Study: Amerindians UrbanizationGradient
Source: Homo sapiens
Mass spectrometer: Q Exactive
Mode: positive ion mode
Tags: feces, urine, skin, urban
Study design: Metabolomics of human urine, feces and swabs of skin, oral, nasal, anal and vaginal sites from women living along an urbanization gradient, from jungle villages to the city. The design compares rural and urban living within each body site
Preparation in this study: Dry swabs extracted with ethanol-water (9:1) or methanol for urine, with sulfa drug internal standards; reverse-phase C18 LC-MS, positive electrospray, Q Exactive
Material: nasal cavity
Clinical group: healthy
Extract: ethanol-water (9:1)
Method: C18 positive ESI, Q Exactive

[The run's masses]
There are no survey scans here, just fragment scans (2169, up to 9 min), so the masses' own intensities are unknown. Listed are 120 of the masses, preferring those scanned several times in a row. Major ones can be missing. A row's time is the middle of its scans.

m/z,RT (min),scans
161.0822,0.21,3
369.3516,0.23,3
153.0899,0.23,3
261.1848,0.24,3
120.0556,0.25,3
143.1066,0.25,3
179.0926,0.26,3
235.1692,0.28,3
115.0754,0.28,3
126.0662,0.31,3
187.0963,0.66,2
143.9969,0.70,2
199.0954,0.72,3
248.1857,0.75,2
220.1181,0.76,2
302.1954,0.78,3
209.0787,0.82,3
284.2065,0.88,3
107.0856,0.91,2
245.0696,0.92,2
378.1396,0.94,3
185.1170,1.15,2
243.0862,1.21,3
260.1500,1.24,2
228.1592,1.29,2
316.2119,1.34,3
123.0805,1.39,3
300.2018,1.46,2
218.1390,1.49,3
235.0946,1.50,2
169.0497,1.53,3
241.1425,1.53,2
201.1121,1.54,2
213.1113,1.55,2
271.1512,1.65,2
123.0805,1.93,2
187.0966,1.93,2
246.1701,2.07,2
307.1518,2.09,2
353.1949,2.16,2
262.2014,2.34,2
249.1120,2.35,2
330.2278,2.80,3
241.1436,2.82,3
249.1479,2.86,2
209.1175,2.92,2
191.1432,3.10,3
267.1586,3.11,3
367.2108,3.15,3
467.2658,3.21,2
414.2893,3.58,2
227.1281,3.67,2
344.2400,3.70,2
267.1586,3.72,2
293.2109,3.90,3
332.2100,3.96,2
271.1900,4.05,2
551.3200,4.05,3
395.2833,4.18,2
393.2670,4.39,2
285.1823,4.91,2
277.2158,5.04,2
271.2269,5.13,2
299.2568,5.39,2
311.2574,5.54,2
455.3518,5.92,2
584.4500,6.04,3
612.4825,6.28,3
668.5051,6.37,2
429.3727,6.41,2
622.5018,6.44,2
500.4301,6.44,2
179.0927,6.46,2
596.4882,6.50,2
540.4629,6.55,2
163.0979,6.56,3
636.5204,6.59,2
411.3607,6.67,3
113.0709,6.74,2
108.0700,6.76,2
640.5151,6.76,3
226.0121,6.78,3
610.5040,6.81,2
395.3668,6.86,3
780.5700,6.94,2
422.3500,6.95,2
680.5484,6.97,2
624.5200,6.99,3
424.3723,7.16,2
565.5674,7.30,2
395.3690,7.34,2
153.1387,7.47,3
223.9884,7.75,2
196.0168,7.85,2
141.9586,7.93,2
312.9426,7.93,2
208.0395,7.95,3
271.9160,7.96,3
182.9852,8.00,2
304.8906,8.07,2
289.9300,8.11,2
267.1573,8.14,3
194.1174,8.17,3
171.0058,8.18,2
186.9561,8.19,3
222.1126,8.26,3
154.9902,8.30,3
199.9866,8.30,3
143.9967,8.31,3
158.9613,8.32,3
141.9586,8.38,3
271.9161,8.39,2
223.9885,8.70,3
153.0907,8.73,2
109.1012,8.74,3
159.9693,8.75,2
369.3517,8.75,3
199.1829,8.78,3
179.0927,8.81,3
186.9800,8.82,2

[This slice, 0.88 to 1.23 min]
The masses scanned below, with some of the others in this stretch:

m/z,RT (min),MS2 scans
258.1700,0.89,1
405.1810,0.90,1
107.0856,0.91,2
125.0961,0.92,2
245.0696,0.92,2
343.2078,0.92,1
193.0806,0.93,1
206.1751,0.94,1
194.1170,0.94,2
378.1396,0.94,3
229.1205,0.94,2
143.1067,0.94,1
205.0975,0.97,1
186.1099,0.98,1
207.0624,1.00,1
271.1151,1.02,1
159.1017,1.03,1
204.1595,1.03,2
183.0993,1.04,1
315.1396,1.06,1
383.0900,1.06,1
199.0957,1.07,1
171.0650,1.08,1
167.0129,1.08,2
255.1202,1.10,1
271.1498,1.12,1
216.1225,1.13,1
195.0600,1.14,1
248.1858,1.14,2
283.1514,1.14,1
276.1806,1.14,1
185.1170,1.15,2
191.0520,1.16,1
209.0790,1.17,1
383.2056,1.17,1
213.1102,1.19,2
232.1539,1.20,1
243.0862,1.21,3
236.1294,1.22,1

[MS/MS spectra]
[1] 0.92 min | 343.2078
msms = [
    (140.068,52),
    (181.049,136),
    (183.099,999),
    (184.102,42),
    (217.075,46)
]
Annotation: Best ion formula, uncertain: C16H32NaO6+. Estimated probability 0.85.
Fragment ions: 183.099 = C8H16NaO3+

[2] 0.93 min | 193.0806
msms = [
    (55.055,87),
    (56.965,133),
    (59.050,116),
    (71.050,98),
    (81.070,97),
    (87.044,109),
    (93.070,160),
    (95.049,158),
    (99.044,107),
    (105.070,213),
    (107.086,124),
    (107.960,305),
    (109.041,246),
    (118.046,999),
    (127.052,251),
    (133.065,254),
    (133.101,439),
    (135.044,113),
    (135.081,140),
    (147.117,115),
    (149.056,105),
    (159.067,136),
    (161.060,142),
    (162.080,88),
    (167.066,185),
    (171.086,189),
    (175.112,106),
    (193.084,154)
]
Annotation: Small ions: 107.086 C8H11+, 105.070 C8H9+, 93.070 C7H9+, 87.044 C4H7O2+, 81.070 C6H9+, 59.050 C3H7O+, 55.055 C4H7+. No confident formula. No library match.

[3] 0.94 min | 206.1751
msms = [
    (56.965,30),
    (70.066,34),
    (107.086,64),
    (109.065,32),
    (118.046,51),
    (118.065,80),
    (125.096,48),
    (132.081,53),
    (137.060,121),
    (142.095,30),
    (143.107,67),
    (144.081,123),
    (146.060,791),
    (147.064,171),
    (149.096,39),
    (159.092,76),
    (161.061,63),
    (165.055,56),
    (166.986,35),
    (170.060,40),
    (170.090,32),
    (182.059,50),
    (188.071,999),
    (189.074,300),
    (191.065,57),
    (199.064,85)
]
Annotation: Best ion formula, uncertain: C10H24NO3+. Some main peaks are unassigned, so the spectrum may be mixed.

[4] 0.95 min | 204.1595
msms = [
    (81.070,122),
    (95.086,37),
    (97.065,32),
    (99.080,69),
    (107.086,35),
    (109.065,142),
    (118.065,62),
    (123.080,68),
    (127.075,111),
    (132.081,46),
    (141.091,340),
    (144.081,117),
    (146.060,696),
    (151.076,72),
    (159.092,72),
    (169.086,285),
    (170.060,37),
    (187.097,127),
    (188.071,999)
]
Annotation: Best ion formula, uncertain: C10H22NO3+. A better scan would help confirm this. Some main peaks are unassigned, so the spectrum may be mixed.

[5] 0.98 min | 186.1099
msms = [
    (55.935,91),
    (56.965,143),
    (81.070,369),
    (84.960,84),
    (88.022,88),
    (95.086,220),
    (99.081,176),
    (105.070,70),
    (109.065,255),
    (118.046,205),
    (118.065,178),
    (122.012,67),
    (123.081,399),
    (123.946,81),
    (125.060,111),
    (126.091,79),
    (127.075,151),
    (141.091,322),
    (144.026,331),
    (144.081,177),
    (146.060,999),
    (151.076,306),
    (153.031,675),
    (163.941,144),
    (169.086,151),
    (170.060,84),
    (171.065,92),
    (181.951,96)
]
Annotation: Precursor loses C5H8 to 118.046. No confident formula. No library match.

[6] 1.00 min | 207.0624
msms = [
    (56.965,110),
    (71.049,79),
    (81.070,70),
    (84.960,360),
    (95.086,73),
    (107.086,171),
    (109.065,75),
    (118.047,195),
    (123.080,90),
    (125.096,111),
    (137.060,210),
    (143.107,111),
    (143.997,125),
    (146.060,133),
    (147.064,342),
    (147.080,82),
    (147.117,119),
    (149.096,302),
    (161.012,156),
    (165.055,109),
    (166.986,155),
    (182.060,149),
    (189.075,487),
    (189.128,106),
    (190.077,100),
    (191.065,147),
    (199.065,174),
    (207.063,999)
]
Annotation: Small ions: 107.086 C8H11+, 95.086 C7H11+, 81.070 C6H9+. No confident formula. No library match.

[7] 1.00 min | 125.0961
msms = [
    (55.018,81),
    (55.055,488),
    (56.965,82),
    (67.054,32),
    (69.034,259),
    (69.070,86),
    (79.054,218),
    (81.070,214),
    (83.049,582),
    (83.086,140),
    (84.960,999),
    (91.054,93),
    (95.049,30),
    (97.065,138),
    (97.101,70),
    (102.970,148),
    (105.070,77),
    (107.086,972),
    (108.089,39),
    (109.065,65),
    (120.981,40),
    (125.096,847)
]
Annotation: Best ion formula, uncertain: C8H13O+. Possibly formed in the source. Estimated probability 0.89.
Fragment ions: 109.065 = C7H9O+ | 107.086 = C8H11+ | 97.101 = C7H13+ | 97.065 = C6H9O+ | 91.054 = C7H7+ | 83.086 = C6H11+ | 83.049 = C5H7O+ | 81.070 = C6H9+ | 79.054 = C6H7+ | 69.070 = C5H9+ | 69.034 = C4H5O+ | 55.055 = C4H7+ | 55.018 = C3H3O+

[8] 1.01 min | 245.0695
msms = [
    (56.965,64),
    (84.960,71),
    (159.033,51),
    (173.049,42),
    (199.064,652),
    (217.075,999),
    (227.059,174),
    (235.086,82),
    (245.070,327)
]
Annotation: Reads as metal adduct ion. Estimated probability 0.85.

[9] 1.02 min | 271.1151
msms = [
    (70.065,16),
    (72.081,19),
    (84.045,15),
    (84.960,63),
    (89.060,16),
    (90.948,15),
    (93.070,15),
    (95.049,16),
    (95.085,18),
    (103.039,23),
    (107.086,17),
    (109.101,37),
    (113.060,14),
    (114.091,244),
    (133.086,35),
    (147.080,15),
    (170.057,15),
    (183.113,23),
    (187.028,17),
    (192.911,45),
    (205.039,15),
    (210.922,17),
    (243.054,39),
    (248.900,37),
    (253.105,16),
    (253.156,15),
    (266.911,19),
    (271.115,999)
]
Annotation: Best ion formula, uncertain: C11H20NaO6+.

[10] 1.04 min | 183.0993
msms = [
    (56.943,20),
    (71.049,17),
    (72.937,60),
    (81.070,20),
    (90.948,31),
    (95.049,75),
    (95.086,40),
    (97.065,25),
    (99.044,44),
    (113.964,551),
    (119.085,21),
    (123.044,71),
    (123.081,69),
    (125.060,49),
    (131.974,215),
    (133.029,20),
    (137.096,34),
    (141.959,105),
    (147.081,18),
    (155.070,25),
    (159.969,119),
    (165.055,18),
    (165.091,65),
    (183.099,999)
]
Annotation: Ion formula C6H11N6O+; adduct and structure open. A better scan would help confirm this.

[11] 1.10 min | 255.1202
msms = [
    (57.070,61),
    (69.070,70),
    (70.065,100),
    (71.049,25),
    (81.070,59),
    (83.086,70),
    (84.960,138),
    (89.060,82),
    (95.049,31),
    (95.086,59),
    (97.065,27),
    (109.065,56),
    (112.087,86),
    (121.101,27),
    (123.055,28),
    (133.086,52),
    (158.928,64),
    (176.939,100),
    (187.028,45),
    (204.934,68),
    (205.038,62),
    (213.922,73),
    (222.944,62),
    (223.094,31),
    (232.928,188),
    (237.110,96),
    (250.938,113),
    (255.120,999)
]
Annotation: Precursor loses H2O to 237.110, CH4O to 223.094. Small ions: 95.086 C7H11+, 89.060 C4H9O2+, 83.086 C6H11+, 81.070 C6H9+, 70.065 C4H8N+, 69.070 C5H9+, 57.070 C4H9+. Often a marker: 89.060 (polyethylene glycol unit), 70.065 (proline immonium); isomers are possible. No confident formula. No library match.

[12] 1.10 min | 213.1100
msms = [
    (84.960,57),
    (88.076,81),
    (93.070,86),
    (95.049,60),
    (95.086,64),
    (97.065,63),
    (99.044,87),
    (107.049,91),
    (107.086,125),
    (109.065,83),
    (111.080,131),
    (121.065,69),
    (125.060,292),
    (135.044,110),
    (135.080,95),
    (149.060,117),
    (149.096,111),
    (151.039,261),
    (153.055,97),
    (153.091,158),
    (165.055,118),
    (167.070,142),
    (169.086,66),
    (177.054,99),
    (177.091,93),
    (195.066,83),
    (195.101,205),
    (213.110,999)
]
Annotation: Small ions: 88.076 C4H10NO+. No confident formula. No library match.

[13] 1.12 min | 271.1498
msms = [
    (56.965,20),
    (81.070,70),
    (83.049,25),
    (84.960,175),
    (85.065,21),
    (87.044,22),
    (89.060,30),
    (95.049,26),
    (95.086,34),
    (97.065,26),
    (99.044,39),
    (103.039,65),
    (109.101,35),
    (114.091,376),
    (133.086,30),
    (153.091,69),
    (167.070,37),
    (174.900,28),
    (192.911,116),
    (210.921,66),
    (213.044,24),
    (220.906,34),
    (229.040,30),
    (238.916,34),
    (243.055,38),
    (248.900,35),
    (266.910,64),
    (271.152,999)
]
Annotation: Best ion formula, uncertain: C12H24NaO5+. A better scan would help confirm this.

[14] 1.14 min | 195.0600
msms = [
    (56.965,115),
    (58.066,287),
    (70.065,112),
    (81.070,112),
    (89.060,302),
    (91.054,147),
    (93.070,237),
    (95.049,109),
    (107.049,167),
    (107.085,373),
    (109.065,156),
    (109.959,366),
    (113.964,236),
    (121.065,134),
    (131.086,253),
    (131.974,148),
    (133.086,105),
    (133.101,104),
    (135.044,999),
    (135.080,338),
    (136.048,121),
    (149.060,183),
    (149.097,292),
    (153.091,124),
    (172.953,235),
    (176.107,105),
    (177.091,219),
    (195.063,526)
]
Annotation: Small ions: 107.085 C8H11+, 93.070 C7H9+, 91.054 C7H7+, 81.070 C6H9+, 70.065 C4H8N+. No confident formula. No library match.

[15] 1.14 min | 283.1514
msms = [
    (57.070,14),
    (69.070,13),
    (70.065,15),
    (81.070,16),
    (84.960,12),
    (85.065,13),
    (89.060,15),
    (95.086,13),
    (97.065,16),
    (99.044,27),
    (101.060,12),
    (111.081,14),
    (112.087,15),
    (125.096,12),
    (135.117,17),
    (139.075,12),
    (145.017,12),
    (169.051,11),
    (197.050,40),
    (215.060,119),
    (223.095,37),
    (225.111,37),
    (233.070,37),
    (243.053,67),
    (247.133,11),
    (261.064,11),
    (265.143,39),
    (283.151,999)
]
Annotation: Small ions: 95.086 C7H11+, 89.060 C4H9O2+, 81.070 C6H9+, 70.065 C4H8N+, 69.070 C5H9+, 57.070 C4H9+. No confident formula. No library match.

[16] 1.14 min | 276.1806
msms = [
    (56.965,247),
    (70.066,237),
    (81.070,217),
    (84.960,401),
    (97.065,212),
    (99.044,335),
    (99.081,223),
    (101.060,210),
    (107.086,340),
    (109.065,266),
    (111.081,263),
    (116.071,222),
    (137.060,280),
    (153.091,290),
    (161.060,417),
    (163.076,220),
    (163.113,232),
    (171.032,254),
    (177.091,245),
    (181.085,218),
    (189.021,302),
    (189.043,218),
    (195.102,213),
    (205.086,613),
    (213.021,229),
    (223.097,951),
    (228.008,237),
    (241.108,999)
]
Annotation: Ion formula C13H26NO5+; adduct and structure open. A better scan would help confirm this.

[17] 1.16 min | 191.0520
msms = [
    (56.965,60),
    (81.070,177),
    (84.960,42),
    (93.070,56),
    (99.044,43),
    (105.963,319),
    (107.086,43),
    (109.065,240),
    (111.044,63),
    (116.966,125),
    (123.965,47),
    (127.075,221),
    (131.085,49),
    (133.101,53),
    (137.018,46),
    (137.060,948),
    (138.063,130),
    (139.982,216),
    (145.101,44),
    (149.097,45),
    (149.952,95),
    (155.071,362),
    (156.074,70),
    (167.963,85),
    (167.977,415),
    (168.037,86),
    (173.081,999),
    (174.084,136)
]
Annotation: Small ions: 93.070 C7H9+. No confident formula. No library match.

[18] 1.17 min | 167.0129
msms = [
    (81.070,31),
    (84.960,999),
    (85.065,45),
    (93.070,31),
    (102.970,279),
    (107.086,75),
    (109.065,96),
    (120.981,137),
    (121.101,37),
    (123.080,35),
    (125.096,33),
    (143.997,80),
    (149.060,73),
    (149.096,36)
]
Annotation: Reads as inorganic or metal-containing ion. Estimated probability 0.80.

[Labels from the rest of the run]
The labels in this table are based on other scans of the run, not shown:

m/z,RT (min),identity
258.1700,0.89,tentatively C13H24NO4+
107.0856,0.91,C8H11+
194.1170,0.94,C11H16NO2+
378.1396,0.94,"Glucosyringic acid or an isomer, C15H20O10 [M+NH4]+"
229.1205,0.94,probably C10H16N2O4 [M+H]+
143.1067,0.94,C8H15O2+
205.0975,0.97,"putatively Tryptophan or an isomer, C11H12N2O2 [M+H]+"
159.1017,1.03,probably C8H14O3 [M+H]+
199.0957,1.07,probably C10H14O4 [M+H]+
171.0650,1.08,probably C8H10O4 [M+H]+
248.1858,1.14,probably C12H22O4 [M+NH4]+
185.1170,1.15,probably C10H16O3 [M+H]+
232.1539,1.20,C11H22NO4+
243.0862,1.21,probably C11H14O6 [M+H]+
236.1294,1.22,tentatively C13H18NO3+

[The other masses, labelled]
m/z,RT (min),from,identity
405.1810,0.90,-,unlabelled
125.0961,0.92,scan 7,tentatively C8H13O+
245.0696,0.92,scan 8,probably a metal adduct ion
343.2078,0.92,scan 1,tentatively C16H32NaO6+
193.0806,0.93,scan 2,unlabelled
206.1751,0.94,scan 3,tentatively C10H24NO3+ (the spectrum may be mixed)
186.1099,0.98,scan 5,unlabelled
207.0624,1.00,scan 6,unlabelled
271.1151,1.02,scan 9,tentatively C11H20NaO6+
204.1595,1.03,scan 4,tentatively C10H22NO3+ (the spectrum may be mixed)
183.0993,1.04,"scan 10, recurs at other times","probably C6H11N6O+ (perhaps background, or a peak's tail)"
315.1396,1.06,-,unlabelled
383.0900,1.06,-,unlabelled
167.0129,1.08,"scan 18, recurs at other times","probably an inorganic or metal-containing ion (perhaps background, or a peak's tail)"
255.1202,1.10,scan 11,unlabelled
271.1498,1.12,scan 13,tentatively C12H24NaO5+
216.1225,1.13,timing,probably [M+NH4]+ of the molecule that gives 199.0957 (C10H14O4)
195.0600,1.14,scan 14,unlabelled
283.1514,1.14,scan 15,unlabelled
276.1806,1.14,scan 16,probably C13H26NO5+
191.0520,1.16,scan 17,unlabelled
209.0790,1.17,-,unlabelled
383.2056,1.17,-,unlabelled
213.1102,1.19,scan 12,unlabelled

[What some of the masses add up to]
- At 1.07 min, 2 masses probably come from one molecule, C10H14O4: 199.0957 [M+H]+ and 216.1225 [M+NH4]+.